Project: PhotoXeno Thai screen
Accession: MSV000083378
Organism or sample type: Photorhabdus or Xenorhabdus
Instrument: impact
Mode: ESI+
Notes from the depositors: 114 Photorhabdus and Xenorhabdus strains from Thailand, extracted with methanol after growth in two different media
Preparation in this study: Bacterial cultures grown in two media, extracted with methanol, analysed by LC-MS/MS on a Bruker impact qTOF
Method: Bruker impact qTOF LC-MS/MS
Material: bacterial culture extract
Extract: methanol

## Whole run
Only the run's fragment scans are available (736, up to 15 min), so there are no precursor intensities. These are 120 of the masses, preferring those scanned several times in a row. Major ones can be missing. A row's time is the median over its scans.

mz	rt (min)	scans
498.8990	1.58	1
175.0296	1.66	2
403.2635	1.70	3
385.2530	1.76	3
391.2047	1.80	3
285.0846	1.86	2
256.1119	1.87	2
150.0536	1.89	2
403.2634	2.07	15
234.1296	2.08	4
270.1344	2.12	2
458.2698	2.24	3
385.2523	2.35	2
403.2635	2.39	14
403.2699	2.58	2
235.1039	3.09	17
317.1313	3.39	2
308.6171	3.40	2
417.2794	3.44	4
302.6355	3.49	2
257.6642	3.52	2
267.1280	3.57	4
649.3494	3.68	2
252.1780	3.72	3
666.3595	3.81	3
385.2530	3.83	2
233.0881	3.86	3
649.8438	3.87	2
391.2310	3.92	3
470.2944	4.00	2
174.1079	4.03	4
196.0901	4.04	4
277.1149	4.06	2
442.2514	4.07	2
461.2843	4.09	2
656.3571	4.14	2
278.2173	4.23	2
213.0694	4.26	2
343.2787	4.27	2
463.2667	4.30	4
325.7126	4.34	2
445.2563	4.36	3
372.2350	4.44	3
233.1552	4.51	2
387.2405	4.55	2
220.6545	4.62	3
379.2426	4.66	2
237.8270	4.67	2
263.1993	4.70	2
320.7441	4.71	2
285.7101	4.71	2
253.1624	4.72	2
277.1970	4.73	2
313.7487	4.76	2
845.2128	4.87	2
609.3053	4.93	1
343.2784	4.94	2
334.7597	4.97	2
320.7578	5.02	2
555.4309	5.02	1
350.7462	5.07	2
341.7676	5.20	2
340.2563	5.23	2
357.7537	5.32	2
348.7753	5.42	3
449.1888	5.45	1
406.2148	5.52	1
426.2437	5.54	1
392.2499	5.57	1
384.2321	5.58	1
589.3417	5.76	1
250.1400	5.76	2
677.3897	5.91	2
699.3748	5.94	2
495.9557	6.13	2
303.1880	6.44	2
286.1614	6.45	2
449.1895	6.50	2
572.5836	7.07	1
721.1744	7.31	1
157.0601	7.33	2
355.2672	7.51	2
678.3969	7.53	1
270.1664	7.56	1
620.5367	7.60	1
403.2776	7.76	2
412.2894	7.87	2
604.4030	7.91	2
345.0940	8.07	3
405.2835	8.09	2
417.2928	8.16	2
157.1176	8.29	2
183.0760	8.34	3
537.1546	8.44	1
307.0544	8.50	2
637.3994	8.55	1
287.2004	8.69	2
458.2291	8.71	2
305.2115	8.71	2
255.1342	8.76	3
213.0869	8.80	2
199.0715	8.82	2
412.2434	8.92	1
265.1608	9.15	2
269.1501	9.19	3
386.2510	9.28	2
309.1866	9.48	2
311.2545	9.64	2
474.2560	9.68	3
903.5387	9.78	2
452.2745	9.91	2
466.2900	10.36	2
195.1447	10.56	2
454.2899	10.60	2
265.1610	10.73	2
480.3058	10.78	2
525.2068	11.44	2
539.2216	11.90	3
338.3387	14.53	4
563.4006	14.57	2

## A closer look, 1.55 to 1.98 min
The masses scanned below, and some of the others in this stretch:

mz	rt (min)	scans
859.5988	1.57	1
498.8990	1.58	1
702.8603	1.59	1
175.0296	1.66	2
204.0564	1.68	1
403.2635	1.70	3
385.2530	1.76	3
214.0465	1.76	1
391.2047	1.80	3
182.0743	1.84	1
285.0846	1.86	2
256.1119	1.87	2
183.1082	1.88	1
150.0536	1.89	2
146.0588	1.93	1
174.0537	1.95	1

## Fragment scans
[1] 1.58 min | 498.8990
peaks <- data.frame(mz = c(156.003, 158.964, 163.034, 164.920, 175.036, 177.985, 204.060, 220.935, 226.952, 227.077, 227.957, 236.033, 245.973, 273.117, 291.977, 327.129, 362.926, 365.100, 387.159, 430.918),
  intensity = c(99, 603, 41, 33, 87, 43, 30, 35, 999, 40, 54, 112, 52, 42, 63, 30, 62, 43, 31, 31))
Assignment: Reads as salt cluster ion. A better scan would help confirm this.

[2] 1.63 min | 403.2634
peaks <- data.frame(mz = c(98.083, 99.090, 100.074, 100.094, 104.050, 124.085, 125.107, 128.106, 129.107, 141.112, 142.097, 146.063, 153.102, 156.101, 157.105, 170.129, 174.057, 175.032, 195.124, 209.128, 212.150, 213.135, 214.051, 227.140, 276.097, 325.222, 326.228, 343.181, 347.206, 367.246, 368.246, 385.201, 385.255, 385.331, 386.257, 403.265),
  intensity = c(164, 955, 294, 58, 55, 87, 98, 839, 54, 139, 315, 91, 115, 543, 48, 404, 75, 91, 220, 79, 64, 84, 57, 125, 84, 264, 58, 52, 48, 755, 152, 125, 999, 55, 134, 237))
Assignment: Tentative composition C17H35N6O5+. This ion alone may not settle the call.
Annotated peaks:
  m/z 99.090 C5H11N2+
  m/z 100.074 C5H10NO+
  m/z 104.050 C7H6N+
  m/z 124.085 C6H10N3+
  m/z 125.107 C7H13N2+
  m/z 128.106 C7H14NO+
  m/z 141.112 C6H13N4+
  m/z 142.097 C6H12N3O+
  m/z 153.102 C8H13N2O+
  m/z 156.101 C8H14NO2+
  m/z 170.129 C8H16N3O+
  m/z 195.124 C9H15N4O+
  m/z 209.128 C11H17N2O2+ (C6H18N4O3 lost)
  m/z 212.150 C9H18N5O+ (C8H17NO4 lost)
  m/z 325.222 C16H29N4O3+ (CH6N2O2 lost)
  m/z 367.246 C17H31N6O3+ (2 H2O lost)
  m/z 385.255 C17H33N6O4+ (H2O lost)
  m/z 403.265 C17H35N6O5+ precursor

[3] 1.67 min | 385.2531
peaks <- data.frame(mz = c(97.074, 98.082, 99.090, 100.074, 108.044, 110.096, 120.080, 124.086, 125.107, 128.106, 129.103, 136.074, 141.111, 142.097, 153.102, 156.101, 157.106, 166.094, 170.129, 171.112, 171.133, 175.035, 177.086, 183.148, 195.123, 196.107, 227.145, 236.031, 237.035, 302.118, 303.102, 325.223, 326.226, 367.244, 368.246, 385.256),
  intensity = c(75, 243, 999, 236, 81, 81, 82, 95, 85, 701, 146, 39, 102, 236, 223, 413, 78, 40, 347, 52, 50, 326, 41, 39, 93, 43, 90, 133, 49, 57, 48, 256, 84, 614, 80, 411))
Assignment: Ion C17H33N6O4+, likely [M+H]+ of C17H32N6O4; structure open. Likely class: Carboxylic acids and derivatives.
Annotated peaks:
  m/z 97.074 C5H9N2+
  m/z 99.090 C5H11N2+
  m/z 100.074 C5H10NO+
  m/z 108.044 C6H6NO+
  m/z 110.096 C7H12N+
  m/z 120.080 C8H10N+
  m/z 124.086 C6H10N3+
  m/z 125.107 C7H13N2+
  m/z 128.106 C7H14NO+
  m/z 129.103 C6H13N2O+
  m/z 141.111 C6H13N4+
  m/z 142.097 C6H12N3O+
  m/z 153.102 C8H13N2O+
  m/z 156.101 C8H14NO2+
  m/z 170.129 C8H16N3O+
  m/z 171.112 C8H15N2O2+
  m/z 195.123 C9H15N4O+ (C8H18N2O3 lost)
  m/z 196.107 C9H14N3O2+ (C8H19N3O2 lost)
  m/z 325.223 C16H29N4O3+ (CH4N2O lost)
  m/z 367.244 C17H31N6O3+ (H2O lost)
  m/z 385.256 C17H33N6O4+ precursor

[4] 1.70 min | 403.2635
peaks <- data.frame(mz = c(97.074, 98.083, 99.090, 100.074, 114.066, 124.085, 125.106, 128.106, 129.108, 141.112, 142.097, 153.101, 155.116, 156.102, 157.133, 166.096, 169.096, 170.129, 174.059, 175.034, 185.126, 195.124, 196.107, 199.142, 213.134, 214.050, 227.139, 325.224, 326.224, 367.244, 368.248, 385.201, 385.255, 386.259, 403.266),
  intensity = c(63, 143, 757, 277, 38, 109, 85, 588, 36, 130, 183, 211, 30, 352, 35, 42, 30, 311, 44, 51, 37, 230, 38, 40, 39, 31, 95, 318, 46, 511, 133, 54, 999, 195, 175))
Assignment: Composition C17H35N6O5+; not identified further. This ion alone may not settle the call.
Annotated peaks:
  m/z 97.074 C5H9N2+
  m/z 99.090 C5H11N2+
  m/z 100.074 C5H10NO+
  m/z 124.085 C6H10N3+
  m/z 125.106 C7H13N2+
  m/z 128.106 C7H14NO+
  m/z 141.112 C6H13N4+
  m/z 142.097 C6H12N3O+
  m/z 153.101 C8H13N2O+
  m/z 156.102 C8H14NO2+
  m/z 166.096 C8H12N3O+
  m/z 170.129 C8H16N3O+
  m/z 195.124 C9H15N4O+
  m/z 325.224 C16H29N4O3+ (CH6N2O2 lost)
  m/z 367.244 C17H31N6O3+ (2 H2O lost)
  m/z 385.255 C17H33N6O4+ (H2O lost)
  m/z 403.266 C17H35N6O5+ precursor

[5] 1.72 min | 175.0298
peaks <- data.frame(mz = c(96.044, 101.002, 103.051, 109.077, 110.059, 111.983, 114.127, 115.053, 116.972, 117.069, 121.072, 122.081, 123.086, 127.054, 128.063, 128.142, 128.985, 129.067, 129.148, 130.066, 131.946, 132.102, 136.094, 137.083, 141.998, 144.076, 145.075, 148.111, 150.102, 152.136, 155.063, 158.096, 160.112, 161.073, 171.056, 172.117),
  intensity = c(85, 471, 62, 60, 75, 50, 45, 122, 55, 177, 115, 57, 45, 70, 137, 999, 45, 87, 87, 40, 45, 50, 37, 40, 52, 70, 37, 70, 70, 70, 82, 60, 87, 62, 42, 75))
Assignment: Formula: undetermined. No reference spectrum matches.

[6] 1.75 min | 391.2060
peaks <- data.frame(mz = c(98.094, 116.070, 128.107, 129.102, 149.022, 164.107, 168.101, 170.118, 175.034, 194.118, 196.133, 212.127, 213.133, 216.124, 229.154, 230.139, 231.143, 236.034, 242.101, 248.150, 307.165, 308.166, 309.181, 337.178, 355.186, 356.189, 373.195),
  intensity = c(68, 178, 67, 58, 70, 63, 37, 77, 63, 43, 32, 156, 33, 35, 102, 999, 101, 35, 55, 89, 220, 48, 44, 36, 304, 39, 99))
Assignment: Ion C17H31N2O8+, likely [M+H]+ of C17H30N2O8; structure open. Likely class: Carboxylic acids and derivatives.
Possible structures for C17H30N2O8 [M+H]+ (probability):
  CC(C)CC(NCC(=O)C(O)C(O)C(O)CO)C(=O)N1CCCC1C(=O)O (in silico) (0.17)
  CCC(C)C(NCC(=O)C(O)C(O)C(O)CO)C(=O)N1CCCC1C(=O)O (in silico) (0.03)
  other (0.80)
Annotated peaks:
  m/z 98.094 C6H12N+
  m/z 116.070 C5H10NO2+
  m/z 128.107 C7H14NO+
  m/z 129.102 C6H13N2O+
  m/z 149.022 C8H5O3+
  m/z 164.107 C10H14NO+
  m/z 170.118 C9H16NO2+
  m/z 175.034 C5H7N2O5+
  m/z 194.118 C11H16NO2+ (C6H15NO6 lost)
  m/z 212.127 C11H18NO3+ (C6H13NO5 lost)
  m/z 229.154 C11H21N2O3+ (C6H10O5 lost)
  m/z 230.139 C11H20NO4+ (C6H11NO4 lost)
  m/z 242.101 C11H16NO5+ (C6H15NO3 lost)
  m/z 248.150 C11H22NO5+ (C6H9NO3 lost)
  m/z 307.165 C16H23N2O4+
  m/z 309.181 C16H25N2O4+
  m/z 355.186 C17H27N2O6+ (2 H2O lost)
  m/z 373.195 C17H29N2O7+ (H2O lost)

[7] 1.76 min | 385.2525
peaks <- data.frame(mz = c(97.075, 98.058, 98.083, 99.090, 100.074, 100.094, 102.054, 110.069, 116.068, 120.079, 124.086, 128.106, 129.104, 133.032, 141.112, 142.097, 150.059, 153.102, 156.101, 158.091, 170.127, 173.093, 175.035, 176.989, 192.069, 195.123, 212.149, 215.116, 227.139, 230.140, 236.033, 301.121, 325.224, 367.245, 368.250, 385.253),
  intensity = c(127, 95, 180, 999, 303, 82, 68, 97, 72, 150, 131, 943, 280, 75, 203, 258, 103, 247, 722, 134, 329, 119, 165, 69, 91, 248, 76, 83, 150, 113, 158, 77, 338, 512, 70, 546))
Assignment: Ion C17H33N6O4+, likely [M+H]+ of C17H32N6O4; structure open. Likely class: Carboxylic acids and derivatives.
Annotated peaks:
  m/z 97.075 C5H9N2+
  m/z 98.058 C5H8NO+
  m/z 99.090 C5H11N2+
  m/z 102.054 C4H8NO2+
  m/z 110.069 C5H8N3+
  m/z 120.079 C8H10N+
  m/z 124.086 C6H10N3+
  m/z 128.106 C7H14NO+
  m/z 141.112 C6H13N4+
  m/z 142.097 C6H12N3O+
  m/z 153.102 C8H13N2O+
  m/z 156.101 C8H14NO2+
  m/z 158.091 C6H12N3O2+
  m/z 170.127 C8H16N3O+
  m/z 195.123 C9H15N4O+ (C8H18N2O3 lost)
  m/z 212.149 C9H18N5O+ (C8H15NO3 lost)
  m/z 325.224 C16H29N4O3+ (CH4N2O lost)
  m/z 367.245 C17H31N6O3+ (H2O lost)
  m/z 385.253 C17H33N6O4+ precursor

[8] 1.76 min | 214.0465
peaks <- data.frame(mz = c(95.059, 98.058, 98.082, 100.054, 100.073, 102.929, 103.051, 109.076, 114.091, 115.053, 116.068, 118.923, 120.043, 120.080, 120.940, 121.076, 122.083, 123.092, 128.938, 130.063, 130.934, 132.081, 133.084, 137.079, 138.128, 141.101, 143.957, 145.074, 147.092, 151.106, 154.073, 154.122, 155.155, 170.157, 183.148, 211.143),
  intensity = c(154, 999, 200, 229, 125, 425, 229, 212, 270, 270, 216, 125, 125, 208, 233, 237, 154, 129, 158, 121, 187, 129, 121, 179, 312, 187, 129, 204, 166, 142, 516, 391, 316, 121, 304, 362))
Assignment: Low-mass fragments fit 116.068 C5H10NO2+. Formula: undetermined. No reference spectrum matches.

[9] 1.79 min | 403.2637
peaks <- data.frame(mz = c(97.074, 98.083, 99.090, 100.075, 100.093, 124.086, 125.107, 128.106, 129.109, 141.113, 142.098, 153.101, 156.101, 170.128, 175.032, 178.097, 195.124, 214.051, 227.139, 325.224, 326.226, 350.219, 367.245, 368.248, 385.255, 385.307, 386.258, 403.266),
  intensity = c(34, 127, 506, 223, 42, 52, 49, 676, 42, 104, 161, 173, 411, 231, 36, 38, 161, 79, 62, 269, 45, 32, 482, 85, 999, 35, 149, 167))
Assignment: Composition C17H35N6O5+; not identified further. This ion alone may not settle the call.
Annotated peaks:
  m/z 99.090 C5H11N2+
  m/z 100.075 C5H10NO+
  m/z 124.086 C6H10N3+
  m/z 125.107 C7H13N2+
  m/z 128.106 C7H14NO+
  m/z 141.113 C6H13N4+
  m/z 142.098 C6H12N3O+
  m/z 153.101 C8H13N2O+
  m/z 156.101 C8H14NO2+
  m/z 170.128 C8H16N3O+
  m/z 227.139 C11H19N2O3+ (C6H16N4O2 lost)
  m/z 325.224 C16H29N4O3+ (CH6N2O2 lost)
  m/z 367.245 C17H31N6O3+ (2 H2O lost)
  m/z 385.255 C17H33N6O4+ (H2O lost)
  m/z 403.266 C17H35N6O5+ precursor

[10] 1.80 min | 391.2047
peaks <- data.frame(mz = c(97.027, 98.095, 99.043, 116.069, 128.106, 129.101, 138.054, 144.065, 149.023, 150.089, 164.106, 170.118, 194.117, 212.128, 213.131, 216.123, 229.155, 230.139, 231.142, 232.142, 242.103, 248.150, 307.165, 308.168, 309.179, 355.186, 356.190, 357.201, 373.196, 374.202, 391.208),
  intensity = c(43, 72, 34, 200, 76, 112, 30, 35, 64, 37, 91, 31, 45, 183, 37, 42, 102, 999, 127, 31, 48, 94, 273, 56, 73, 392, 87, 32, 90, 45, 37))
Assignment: Ion C17H31N2O8+, likely [M+H]+ of C17H30N2O8; structure open. Likely class: Carboxylic acids and derivatives.
Possible structures for C17H30N2O8 [M+H]+ (probability):
  CC(C)CC(NCC(=O)C(O)C(O)C(O)CO)C(=O)N1CCCC1C(=O)O (in silico) (0.17)
  CCC(C)C(NCC(=O)C(O)C(O)C(O)CO)C(=O)N1CCCC1C(=O)O (in silico) (0.03)
  other (0.80)
Annotated peaks:
  m/z 97.027 C5H5O2+
  m/z 98.095 C6H12N+
  m/z 116.069 C5H10NO2+
  m/z 128.106 C7H14NO+
  m/z 129.101 C6H13N2O+
  m/z 149.023 C8H5O3+
  m/z 164.106 C10H14NO+
  m/z 194.117 C11H16NO2+ (C6H15NO6 lost)
  m/z 212.128 C11H18NO3+ (C6H13NO5 lost)
  m/z 216.123 C10H18NO4+ (C7H13NO4 lost)
  m/z 229.155 C11H21N2O3+ (C6H10O5 lost)
  m/z 230.139 C11H20NO4+ (C6H11NO4 lost)
  m/z 242.103 C11H16NO5+ (C6H15NO3 lost)
  m/z 307.165 C16H23N2O4+
  m/z 309.179 C16H25N2O4+
  m/z 355.186 C17H27N2O6+ (2 H2O lost)
  m/z 373.196 C17H29N2O7+ (H2O lost)
  m/z 391.208 C17H31N2O8+ precursor

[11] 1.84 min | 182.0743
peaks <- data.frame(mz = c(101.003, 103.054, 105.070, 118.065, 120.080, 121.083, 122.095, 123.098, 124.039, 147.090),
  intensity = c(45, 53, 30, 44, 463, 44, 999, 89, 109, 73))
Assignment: Candidate ion formulas, none certain: C8H12N3S+, score 0.32. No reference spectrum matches.

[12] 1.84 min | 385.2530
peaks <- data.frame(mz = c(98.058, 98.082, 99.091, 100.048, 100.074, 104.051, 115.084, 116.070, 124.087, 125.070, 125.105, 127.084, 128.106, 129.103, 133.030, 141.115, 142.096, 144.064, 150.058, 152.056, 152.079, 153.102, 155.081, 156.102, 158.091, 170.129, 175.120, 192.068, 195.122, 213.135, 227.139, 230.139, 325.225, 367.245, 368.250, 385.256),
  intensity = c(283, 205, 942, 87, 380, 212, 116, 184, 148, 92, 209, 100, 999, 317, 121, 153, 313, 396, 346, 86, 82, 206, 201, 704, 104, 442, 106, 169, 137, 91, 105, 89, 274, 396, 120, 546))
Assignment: Ion C17H33N6O4+, likely [M+H]+ of C17H32N6O4; structure open. Likely class: Carboxylic acids and derivatives.
Annotated peaks:
  m/z 99.091 C5H11N2+
  m/z 100.074 C5H10NO+
  m/z 116.070 C5H10NO2+
  m/z 124.087 C6H10N3+
  m/z 125.070 C6H9N2O+
  m/z 125.105 C7H13N2+
  m/z 128.106 C7H14NO+
  m/z 129.103 C6H13N2O+
  m/z 142.096 C6H12N3O+
  m/z 144.064 C6H10NO3+
  m/z 152.056 C5H6N5O+
  m/z 153.102 C8H13N2O+
  m/z 155.081 C7H11N2O2+
  m/z 156.102 C8H14NO2+
  m/z 158.091 C6H12N3O2+
  m/z 170.129 C8H16N3O+
  m/z 175.120 C11H15N2+
  m/z 195.122 C9H15N4O+ (C8H18N2O3 lost)
  m/z 227.139 C11H19N2O3+ (C6H14N4O lost)
  m/z 230.139 C11H20NO4+ (C6H13N5 lost)
  m/z 325.225 C16H29N4O3+ (CH4N2O lost)
  m/z 367.245 C17H31N6O3+ (H2O lost)
  m/z 385.256 C17H33N6O4+ precursor

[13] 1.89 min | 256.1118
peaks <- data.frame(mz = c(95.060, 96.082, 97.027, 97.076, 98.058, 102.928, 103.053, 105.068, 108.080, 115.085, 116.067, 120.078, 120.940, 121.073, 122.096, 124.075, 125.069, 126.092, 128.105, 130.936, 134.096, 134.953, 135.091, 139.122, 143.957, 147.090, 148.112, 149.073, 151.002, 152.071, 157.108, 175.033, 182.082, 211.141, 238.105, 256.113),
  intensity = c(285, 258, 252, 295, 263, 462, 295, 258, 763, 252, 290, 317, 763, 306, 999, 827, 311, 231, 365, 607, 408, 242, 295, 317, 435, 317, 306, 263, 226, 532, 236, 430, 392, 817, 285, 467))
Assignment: Low-mass fragments fit 115.085 C5H11N2O+, 96.082 C6H10N+. Formula: undetermined. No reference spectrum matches.

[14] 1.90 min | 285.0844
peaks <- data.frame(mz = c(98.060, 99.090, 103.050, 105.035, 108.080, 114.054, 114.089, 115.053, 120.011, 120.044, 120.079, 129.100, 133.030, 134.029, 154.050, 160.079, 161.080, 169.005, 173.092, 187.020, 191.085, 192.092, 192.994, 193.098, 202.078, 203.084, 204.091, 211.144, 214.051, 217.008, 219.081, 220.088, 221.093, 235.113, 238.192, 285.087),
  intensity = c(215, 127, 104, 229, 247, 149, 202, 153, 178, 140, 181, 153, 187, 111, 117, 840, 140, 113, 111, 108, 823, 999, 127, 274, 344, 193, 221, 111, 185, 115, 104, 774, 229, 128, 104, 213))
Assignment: Low-mass fragments fit 99.090 C5H11N2+. Formula: undetermined. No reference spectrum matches.

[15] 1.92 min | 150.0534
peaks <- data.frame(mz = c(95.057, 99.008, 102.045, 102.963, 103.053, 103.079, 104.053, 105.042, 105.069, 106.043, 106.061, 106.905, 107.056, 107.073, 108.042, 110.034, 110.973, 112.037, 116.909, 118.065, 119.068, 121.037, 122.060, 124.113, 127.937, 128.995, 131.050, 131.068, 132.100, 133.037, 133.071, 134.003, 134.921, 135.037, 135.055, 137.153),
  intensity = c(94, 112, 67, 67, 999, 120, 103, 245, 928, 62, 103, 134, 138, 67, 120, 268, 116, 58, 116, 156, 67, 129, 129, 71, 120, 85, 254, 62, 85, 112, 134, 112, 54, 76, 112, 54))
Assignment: Tentative composition C8H8NO2+. Some main peaks are unassigned, so the spectrum may be mixed.

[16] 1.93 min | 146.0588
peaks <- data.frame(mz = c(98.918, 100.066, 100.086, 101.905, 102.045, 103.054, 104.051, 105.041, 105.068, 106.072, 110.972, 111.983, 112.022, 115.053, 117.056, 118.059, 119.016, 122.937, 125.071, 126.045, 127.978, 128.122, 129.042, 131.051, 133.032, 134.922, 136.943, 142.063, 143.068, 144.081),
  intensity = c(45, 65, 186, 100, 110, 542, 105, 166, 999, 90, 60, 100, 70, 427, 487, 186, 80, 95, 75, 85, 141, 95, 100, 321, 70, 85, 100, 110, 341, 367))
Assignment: Tentative composition C9H8NO+. Some main peaks are unassigned, so the spectrum may be mixed.

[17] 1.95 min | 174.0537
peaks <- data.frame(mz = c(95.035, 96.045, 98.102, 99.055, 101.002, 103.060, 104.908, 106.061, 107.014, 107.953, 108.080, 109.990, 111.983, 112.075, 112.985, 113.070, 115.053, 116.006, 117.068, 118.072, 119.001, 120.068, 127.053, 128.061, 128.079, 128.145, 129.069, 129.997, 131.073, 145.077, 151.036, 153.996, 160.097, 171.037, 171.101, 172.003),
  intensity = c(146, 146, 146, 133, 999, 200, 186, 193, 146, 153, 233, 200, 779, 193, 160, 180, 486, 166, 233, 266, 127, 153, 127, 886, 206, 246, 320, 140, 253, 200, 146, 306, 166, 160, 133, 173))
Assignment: Tentative composition C10H8NO2+. A better scan would help confirm this. Some main peaks are unassigned, so the spectrum may be mixed.

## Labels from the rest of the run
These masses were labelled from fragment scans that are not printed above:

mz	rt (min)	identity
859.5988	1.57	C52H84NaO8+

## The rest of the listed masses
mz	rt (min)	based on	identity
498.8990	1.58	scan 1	probably a salt cluster ion
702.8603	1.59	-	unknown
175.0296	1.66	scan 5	unknown
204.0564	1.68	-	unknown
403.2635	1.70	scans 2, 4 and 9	tentatively C17H35N6O5+
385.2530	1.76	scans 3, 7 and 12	probably C17H32N6O4 [M+H]+
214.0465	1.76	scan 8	unknown
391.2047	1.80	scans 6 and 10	probably C17H30N2O8 [M+H]+
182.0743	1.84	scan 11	unknown
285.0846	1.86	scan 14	unknown
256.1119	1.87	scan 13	unknown
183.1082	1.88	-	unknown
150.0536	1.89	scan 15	tentatively C8H8NO2+ (the spectrum may be mixed)
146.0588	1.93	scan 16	tentatively C9H8NO+ (the spectrum may be mixed)
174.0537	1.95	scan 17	tentatively C10H8NO2+ (the spectrum may be mixed)